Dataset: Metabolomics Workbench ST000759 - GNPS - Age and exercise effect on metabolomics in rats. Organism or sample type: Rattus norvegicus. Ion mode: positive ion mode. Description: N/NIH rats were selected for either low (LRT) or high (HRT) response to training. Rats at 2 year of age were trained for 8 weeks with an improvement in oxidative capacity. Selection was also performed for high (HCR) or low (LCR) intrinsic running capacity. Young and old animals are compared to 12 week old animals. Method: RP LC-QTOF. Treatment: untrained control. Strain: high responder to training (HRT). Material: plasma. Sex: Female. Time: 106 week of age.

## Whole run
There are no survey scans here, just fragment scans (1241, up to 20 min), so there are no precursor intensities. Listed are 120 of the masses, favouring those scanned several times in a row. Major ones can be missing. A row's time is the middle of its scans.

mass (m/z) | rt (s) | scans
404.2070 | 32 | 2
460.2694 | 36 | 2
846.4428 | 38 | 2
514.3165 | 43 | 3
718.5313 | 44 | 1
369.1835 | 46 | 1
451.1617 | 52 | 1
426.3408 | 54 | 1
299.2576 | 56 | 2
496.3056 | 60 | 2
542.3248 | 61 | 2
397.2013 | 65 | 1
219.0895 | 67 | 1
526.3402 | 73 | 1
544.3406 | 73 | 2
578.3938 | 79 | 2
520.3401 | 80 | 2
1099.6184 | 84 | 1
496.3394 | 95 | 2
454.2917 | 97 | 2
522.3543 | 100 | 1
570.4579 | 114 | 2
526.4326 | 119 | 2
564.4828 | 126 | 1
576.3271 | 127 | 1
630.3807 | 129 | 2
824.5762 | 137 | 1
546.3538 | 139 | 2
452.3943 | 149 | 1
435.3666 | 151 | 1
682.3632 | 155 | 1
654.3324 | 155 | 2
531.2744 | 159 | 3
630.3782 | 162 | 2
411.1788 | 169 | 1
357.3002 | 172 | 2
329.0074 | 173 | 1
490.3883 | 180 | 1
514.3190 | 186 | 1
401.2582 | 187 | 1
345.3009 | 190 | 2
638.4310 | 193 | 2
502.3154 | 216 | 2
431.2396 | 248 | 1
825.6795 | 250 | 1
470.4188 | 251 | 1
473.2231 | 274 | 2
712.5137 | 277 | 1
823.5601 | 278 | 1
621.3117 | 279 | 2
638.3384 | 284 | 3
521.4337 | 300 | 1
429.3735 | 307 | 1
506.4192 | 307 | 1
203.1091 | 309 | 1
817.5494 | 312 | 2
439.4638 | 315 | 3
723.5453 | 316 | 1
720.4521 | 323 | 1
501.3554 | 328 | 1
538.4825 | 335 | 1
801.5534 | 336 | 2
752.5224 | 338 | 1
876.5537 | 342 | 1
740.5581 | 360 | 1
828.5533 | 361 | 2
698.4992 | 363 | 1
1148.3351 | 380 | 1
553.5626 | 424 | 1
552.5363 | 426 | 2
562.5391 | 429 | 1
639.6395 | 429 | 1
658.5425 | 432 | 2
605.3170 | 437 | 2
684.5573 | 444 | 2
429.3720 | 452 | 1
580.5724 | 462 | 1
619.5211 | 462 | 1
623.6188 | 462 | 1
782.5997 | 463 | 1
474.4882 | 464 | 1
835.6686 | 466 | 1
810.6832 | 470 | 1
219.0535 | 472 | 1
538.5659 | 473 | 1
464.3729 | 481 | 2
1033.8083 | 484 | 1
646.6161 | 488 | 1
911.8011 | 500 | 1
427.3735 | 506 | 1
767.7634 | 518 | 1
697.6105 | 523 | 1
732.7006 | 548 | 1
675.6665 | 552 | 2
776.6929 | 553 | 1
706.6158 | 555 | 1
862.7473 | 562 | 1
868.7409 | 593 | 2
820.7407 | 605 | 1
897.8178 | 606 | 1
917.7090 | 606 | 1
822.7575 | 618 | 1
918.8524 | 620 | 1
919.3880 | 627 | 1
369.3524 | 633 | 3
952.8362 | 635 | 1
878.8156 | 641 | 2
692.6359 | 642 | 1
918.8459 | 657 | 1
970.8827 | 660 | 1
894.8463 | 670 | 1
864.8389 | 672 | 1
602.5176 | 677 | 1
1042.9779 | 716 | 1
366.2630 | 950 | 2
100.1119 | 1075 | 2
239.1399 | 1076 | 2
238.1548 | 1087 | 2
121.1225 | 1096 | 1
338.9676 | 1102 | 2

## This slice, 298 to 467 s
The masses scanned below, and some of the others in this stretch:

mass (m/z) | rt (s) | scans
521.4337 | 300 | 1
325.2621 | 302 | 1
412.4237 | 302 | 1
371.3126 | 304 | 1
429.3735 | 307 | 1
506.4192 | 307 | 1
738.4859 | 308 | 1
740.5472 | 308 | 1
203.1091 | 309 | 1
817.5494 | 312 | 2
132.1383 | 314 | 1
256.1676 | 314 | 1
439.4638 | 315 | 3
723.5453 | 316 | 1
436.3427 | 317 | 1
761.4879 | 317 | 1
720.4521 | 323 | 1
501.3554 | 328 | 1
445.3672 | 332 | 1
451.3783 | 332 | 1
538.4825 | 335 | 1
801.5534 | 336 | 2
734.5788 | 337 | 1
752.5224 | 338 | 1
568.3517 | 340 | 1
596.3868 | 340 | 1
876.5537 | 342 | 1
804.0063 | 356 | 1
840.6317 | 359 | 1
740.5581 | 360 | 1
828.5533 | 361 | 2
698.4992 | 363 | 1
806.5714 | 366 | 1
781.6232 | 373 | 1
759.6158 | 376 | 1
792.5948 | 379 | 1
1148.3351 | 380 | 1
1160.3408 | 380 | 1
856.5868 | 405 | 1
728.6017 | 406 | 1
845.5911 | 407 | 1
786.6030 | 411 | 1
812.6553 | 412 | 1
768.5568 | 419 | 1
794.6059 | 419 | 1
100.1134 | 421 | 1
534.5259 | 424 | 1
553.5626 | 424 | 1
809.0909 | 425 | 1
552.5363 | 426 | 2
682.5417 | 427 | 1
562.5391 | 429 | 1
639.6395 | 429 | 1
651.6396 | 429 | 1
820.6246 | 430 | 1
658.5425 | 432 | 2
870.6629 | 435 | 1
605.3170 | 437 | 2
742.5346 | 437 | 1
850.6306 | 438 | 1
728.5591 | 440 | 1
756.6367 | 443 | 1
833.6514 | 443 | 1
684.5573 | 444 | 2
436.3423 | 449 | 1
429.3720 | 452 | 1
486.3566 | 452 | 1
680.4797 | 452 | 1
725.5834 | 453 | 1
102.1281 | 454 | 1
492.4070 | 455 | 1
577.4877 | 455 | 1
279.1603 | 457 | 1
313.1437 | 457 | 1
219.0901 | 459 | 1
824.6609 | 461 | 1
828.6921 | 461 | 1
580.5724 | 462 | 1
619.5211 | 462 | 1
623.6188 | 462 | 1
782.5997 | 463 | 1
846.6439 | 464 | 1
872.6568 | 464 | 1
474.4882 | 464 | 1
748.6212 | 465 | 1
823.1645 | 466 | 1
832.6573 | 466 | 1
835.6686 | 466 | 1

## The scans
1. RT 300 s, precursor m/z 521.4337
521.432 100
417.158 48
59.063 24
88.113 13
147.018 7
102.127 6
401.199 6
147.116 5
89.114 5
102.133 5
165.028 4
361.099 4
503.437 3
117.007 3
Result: Low-mass fragments fit 147.116 C11H15+, 102.127 C6H16N+. Formula: undetermined. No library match.

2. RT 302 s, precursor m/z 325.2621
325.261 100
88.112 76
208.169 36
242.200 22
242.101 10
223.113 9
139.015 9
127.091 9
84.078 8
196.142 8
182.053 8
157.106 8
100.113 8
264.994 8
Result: Low-mass fragments fit 100.113 C6H14N+, 88.112 C5H14N+. Formula: undetermined. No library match.

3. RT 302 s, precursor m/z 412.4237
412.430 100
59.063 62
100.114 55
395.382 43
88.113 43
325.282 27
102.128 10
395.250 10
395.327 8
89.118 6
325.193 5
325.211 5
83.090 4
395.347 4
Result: Low-mass fragments fit 102.128 C6H16N+, 88.113 C5H14N+. Formula: undetermined. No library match.

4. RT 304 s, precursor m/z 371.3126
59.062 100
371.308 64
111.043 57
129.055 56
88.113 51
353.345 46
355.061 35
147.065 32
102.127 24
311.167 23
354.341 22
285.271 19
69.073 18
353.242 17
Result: Low-mass fragments fit 88.113 C5H14N+. Formula: undetermined. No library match.

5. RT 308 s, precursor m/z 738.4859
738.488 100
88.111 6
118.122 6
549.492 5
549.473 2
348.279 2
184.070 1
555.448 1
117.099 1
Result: Low-mass fragments fit 118.122 C6H16NO+, 88.111 C5H14N+. Formula: undetermined. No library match.

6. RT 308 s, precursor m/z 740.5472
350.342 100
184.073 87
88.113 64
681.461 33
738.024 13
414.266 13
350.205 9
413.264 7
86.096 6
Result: Low-mass fragments fit 88.113 C5H14N+, 86.096 C5H12N+. Formula candidates: C45H74NO7+, score 0.43. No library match.

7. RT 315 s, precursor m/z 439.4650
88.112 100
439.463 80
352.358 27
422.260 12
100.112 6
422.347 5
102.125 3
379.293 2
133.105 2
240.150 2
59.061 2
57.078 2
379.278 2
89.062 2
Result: Ion formula C28H59N2O+; adduct and structure open. Confidence 0.97.
Assigned peaks: m/z 88.112 C5H14N+ | m/z 100.112 C6H14N+ | m/z 352.358 C23H46NO+ (C5H13N lost) | m/z 439.463 C28H59N2O+ precursor

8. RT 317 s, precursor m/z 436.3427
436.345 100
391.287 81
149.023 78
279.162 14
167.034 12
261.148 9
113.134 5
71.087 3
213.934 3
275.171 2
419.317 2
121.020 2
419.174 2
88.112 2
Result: C26H46NO4+; most likely C26H42O4 as [M+NH4]+. No structure assigned. Confidence 0.94.
Assigned peaks: m/z 149.023 C8H5O3+ | m/z 167.034 C8H7O4+ | m/z 391.287 C24H39O4+ (C2H7N lost) | m/z 436.345 C26H46NO4+ precursor

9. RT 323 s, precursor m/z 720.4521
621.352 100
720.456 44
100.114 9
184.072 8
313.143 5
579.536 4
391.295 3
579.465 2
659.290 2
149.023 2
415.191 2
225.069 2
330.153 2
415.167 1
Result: Formula candidates: C40H66NO8S+, score 0.13. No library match.

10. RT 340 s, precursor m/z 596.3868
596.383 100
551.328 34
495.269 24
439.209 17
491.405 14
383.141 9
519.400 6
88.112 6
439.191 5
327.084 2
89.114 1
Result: Losses from the precursor: C2H7N to 551.328. Low-mass fragments fit 88.112 C5H14N+. Formula: undetermined. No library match.

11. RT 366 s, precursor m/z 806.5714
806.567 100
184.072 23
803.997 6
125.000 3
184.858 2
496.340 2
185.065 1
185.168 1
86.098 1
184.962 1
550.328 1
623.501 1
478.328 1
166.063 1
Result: Level 3: PC 38:6 | C46H80NO8P | [M+H]+.
Assigned peaks: m/z 125.000 C2H6O4P+ | m/z 184.072 C5H15NO4P+ | m/z 806.567 C46H81NO8P+ precursor

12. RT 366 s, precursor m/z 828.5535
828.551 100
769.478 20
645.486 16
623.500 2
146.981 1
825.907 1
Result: Elutes with scan 11, and together they fit one molecule, C46H80NO8P, as [M+H]+ there and [M+Na]+ here. So this ion is probably C46H80NNaO8P+.
Assigned peaks: m/z 769.478 C43H71NaO8P+ (C3H9N lost) | m/z 828.551 C46H80NNaO8P+ precursor

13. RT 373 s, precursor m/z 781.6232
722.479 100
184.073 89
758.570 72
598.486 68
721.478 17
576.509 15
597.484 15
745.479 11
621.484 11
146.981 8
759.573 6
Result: Ion formula C45H86N2O6P+; adduct and structure open.

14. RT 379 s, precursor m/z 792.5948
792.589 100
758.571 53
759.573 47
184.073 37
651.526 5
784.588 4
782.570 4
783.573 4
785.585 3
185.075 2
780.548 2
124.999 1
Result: [M+H]+ of PC O-38:6, C46H82NO7P (rule-based lipid annotation).
Assigned peaks: m/z 184.073 C5H15NO4P+ | m/z 792.589 C46H83NO7P+ precursor

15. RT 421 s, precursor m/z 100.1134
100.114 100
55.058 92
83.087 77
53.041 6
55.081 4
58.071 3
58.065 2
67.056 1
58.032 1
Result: Losses from the precursor: NH3 to 83.087. Low-mass fragments fit 83.087 C6H11+. Formula: undetermined. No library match.

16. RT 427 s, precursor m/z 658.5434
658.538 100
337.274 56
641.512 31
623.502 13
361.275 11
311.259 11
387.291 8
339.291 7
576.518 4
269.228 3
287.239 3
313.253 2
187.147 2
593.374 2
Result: Lipid: DG 38:6 (C41H68O5, [M+NH4]+).
Assigned peaks: m/z 269.228 C20H29+ | m/z 287.239 C20H31O+ | m/z 311.259 C19H35O3+ | m/z 337.274 C21H37O3+ | m/z 339.291 C21H39O3+ | m/z 361.275 C23H37O3+ | m/z 387.291 C25H39O3+ | m/z 576.518 C40H66NO+ | m/z 623.502 C41H67O4+ (H2O + NH3 lost) | m/z 641.512 C41H69O5+ (NH3 lost) | m/z 658.538 C41H72NO5+ precursor

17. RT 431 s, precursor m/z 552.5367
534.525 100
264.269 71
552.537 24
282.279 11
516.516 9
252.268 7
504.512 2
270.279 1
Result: Cer 18:1;O2/17:0, C35H69NO3, [M+H]+; ceramide by its class-specific fragments.
Assigned peaks: m/z 252.268 C17H34N+ | m/z 264.269 C18H34N+ | m/z 282.279 C18H36NO+ | m/z 516.516 C35H66NO+ (2 H2O lost) | m/z 534.525 C35H68NO2+ (H2O lost) | m/z 552.537 C35H70NO3+ precursor

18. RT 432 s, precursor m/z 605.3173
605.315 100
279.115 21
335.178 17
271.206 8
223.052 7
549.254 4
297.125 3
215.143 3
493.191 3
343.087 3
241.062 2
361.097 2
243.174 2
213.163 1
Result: C33H50O6P2, [M+H]+: Bis (2,4-di-tert-butylphenyl) pentaerythritol diphosphite or an isomer (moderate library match). CC(C)(C)c1ccc(OP2OCC3(CO2)COP(Oc2ccc(C(C)(C)C)cc2C(C)(C)C)OC3)c(C(C)(C)C)c1.
Assigned peaks: m/z 213.163 C16H21+ | m/z 215.143 C15H19O+ | m/z 223.052 C11H12O3P+ | m/z 243.174 C17H23O+ | m/z 271.206 C19H27O+ | m/z 279.115 C15H20O3P+ | m/z 335.178 C19H28O3P+ | m/z 605.315 C33H51O6P2+ precursor

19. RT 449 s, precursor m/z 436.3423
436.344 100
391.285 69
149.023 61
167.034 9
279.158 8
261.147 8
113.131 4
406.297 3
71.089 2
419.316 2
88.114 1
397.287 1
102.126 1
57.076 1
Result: C26H46NO4+; most likely C26H42O4 as [M+NH4]+. No structure assigned. Confidence 0.94. Likely class: Benzene and substituted derivatives.
Assigned peaks: m/z 149.023 C8H5O3+ | m/z 167.034 C8H7O4+ | m/z 279.158 C16H23O4+ (C10H23N lost) | m/z 391.285 C24H39O4+ (C2H7N lost) | m/z 406.297 C24H40NO4+ (C2H6 lost) | m/z 436.344 C26H46NO4+ precursor

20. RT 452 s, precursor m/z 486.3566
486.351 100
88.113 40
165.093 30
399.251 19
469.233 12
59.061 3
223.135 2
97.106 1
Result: Low-mass fragments fit 88.113 C5H14N+, 59.061 C2H7N2+. Formula: undetermined. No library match.

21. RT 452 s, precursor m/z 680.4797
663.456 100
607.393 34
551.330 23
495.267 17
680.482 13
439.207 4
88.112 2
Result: [M+NH4]+ of C42H63O4P, probably Tris(2,4-di-tert-butylphenyl)phosphate, CC(C)(C)c1ccc(OP(=O)(Oc2ccc(C(C)(C)C)cc2C(C)(C)C)Oc2ccc(C(C)(C)C)cc2C(C)(C)C)c(C(C)(C)C)c1. Confidence 0.73.
Assigned peaks: m/z 495.267 C30H40O4P+ (C12H27N lost) | m/z 551.330 C34H48O4P+ (C8H19N lost) | m/z 607.393 C38H56O4P+ (C4H11N lost) | m/z 663.456 C42H64O4P+ (NH3 lost) | m/z 680.482 C42H67NO4P+ precursor
Possible structures for C42H63O4P [M+NH4]+ (probability): Tris(2,4-di-tert-butylphenyl)phosphate, CC(C)(C)c1ccc(OP(=O)(Oc2ccc(C(C)(C)C)cc2C(C)(C)C)Oc2ccc(C(C)(C)C)cc2C(C)(C)C)c(C(C)(C)C)c1 (73%) | tris(3,5-ditert-butylphenyl) phosphate, CC(C)(C)c1cc(OP(=O)(Oc2cc(C(C)(C)C)cc(C(C)(C)C)c2)Oc2cc(C(C)(C)C)cc(C(C)(C)C)c2)cc(C(C)(C)C)c1 (4%) | other (23%)

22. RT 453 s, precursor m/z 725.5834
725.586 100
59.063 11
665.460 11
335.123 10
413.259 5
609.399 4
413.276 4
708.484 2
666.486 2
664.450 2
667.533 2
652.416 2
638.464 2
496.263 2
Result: Ion formula C45H77N2O5+; adduct and structure open. Another ion of the same compound would help confirm this.

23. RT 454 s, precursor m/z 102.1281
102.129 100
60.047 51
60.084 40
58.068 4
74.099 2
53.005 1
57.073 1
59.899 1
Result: Best ion formula, uncertain: C6H16N+.

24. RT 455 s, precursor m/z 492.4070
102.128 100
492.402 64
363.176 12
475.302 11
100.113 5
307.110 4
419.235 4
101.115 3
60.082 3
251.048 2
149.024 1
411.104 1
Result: Low-mass fragments fit 102.128 C6H16N+. Formula candidates: C30H54NO4+, score 0.35. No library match.

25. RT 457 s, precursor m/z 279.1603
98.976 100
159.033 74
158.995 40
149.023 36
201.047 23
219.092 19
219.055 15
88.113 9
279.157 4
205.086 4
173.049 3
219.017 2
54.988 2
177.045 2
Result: Likely calcium adduct ion: CaC10H27N2O4+. Confidence 0.73.

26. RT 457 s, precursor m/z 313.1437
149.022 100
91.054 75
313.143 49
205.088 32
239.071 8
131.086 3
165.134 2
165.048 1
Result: Likely Benzyl butyl phthalate, CCCCOC(=O)c1ccccc1C(=O)OCc1ccccc1 or a close isomer (C19H20O4, [M+H]+). Confidence 0.81.
Assigned peaks: m/z 91.054 C7H7+ | m/z 149.022 C8H5O3+ (C11H16O lost) | m/z 239.071 C15H11O3+ (C4H10O lost) | m/z 313.143 C19H21O4+ precursor
Possible structures for C19H20O4 [M+H]+ (probability): Benzyl butyl phthalate, CCCCOC(=O)c1ccccc1C(=O)OCc1ccccc1 (45%) | other (55%)

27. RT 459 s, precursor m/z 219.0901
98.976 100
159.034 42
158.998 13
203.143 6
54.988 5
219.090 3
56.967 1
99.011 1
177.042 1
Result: Likely metal adduct ion. Confidence 0.71.

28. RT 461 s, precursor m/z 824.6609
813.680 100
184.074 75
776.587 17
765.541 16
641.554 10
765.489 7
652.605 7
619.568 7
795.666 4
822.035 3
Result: Best ion formula, uncertain: C48H91NO7P+.

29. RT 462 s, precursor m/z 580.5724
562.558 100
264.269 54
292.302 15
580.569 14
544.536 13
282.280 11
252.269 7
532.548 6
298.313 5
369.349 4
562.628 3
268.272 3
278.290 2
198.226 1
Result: A weak lead: Cer 37:1;O2, C37H73NO3, [M+H]+. Confidence 0.69.
Assigned peaks: m/z 252.269 C17H34N+ | m/z 264.269 C18H34N+ | m/z 282.280 C18H36NO+ | m/z 292.302 C20H38N+ | m/z 298.313 C19H40NO+ | m/z 532.548 C36H70NO+ (CH4O2 lost) | m/z 562.558 C37H72NO2+ (H2O lost) | m/z 580.569 C37H74NO3+ precursor

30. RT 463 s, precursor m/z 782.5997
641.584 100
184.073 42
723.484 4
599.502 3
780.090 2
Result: Best ion formula, uncertain: C45H83NO7P+. The selected precursor is its M+2 isotope peak. Confidence 0.56.

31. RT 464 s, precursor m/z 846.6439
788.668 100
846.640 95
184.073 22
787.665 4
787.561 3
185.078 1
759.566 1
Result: Best ion formula, uncertain: C50H89NO7P+. This scan alone may not settle the call.

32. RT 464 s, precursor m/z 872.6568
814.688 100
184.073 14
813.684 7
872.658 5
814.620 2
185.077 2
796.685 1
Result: Best ion formula, uncertain: C50H92NNaO7P+. Some main peaks are unassigned, so the spectrum may be mixed.

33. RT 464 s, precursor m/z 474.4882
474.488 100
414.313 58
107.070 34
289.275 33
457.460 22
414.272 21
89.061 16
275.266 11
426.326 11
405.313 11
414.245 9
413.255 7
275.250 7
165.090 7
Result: Losses from the precursor: NH3 to 457.460. Low-mass fragments fit 107.070 C4H11O3+. Formula: undetermined. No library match.

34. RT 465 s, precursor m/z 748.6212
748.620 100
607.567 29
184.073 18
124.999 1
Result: A weak lead: PC O-34:0, C42H86NO7P, [M+H]+. Confidence 0.58.
Assigned peaks: m/z 184.073 C5H15NO4P+ | m/z 607.567 C39H75O4+ | m/z 748.620 C42H87NO7P+ precursor

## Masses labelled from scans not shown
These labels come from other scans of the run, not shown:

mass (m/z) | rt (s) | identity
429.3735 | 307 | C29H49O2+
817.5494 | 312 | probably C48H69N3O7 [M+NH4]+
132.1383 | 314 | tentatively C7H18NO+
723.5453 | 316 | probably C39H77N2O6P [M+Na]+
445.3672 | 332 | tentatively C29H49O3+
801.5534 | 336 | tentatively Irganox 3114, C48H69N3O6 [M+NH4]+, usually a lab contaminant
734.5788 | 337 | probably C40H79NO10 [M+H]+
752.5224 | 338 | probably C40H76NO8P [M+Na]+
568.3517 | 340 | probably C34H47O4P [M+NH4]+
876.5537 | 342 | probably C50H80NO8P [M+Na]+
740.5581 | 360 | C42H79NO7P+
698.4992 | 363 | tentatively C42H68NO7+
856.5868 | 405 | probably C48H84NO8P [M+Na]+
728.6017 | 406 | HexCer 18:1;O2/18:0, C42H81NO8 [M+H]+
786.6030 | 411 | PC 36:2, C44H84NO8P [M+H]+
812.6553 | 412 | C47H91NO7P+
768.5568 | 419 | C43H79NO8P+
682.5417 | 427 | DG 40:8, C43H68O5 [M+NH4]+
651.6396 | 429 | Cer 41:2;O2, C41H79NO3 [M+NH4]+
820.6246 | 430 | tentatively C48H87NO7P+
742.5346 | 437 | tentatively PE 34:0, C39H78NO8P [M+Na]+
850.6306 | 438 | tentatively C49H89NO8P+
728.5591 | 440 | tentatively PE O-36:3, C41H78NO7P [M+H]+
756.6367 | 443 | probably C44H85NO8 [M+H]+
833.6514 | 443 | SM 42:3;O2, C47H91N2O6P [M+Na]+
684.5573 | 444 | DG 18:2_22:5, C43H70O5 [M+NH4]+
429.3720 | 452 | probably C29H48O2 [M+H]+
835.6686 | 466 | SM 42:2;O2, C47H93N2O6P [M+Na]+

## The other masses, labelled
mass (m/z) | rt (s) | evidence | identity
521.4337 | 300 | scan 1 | unassigned
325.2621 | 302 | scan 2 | unassigned
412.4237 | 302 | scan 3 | unassigned
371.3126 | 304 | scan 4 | unassigned
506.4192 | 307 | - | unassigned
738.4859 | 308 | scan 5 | unassigned
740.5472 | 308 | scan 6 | unassigned
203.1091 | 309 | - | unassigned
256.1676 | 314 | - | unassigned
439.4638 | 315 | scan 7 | C28H59N2O+
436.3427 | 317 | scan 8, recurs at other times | probably C26H42O4 [M+NH4]+ (perhaps background, or a peak's tail)
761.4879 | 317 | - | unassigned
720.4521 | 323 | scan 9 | unassigned
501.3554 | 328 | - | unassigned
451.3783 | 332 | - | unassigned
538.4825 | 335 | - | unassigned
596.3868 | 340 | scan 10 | unassigned
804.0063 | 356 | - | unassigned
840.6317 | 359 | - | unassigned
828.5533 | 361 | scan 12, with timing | probably [M+Na]+ of the molecule that gives 806.5714 (PC 38:6)
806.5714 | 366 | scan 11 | PC 38:6, C46H80NO8P [M+H]+
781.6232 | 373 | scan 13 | probably C45H86N2O6P+
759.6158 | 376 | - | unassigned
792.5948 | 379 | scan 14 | PC O-38:6, C46H82NO7P [M+H]+
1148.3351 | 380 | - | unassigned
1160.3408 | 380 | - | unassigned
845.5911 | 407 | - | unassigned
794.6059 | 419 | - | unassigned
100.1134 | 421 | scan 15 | unassigned
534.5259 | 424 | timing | probably [M+H-H2O]+ of the molecule that gives 552.5363 (Cer 18:1;O2/17:0)
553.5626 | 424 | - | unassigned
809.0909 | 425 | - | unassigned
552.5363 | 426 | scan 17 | Cer 18:1;O2/17:0, C35H69NO3 [M+H]+
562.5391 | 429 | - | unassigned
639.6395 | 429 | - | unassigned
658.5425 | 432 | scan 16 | DG 38:6, C41H68O5 [M+NH4]+
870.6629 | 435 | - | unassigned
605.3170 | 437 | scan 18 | tentatively Bis (2,4-di-tert-butylphenyl) pentaerythritol diphosphite or an isomer, C33H50O6P2 [M+H]+, usually a lab contaminant
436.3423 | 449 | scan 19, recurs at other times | probably C26H42O4 [M+NH4]+ (perhaps background, or a peak's tail)
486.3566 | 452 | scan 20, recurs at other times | unassigned (perhaps background, or a peak's tail)
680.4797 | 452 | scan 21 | likely Tris(2,4-di-tert-butylphenyl)phosphate, C42H63O4P [M+NH4]+, usually a lab contaminant
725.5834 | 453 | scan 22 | probably C45H77N2O5+
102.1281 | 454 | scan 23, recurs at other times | tentatively C6H16N+ (perhaps background, or a peak's tail)
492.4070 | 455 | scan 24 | unassigned
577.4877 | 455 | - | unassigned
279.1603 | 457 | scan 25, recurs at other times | probably a calcium adduct ion (perhaps background, or a peak's tail)
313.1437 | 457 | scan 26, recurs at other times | likely Benzyl butyl phthalate or an isomer, C19H20O4 [M+H]+, usually a lab contaminant (perhaps background, or a peak's tail)
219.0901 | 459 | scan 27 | probably a metal adduct ion
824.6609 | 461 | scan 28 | tentatively C48H91NO7P+
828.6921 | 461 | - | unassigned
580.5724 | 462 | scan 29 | tentatively Cer 37:1;O2, C37H73NO3 [M+H]+
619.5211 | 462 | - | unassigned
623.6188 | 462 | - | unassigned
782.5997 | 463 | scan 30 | perhaps an isotope peak of C45H83NO7P+
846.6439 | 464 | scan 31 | tentatively C50H89NO7P+
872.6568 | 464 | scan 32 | tentatively C50H92NNaO7P+ (the spectrum may be mixed)
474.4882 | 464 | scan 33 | unassigned
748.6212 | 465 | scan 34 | tentatively PC O-34:0, C42H86NO7P [M+H]+
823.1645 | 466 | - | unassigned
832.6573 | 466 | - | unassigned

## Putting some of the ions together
- At 366 s, 2 masses probably come from one molecule, PC 38:6 (C46H80NO8P): 806.5714 [M+H]+ and 828.5533 [M+Na]+.
- At 426 s, 2 masses probably come from one molecule, Cer 18:1;O2/17:0 (C35H69NO3): 552.5363 [M+H]+ and 534.5259 [M+H-H2O]+.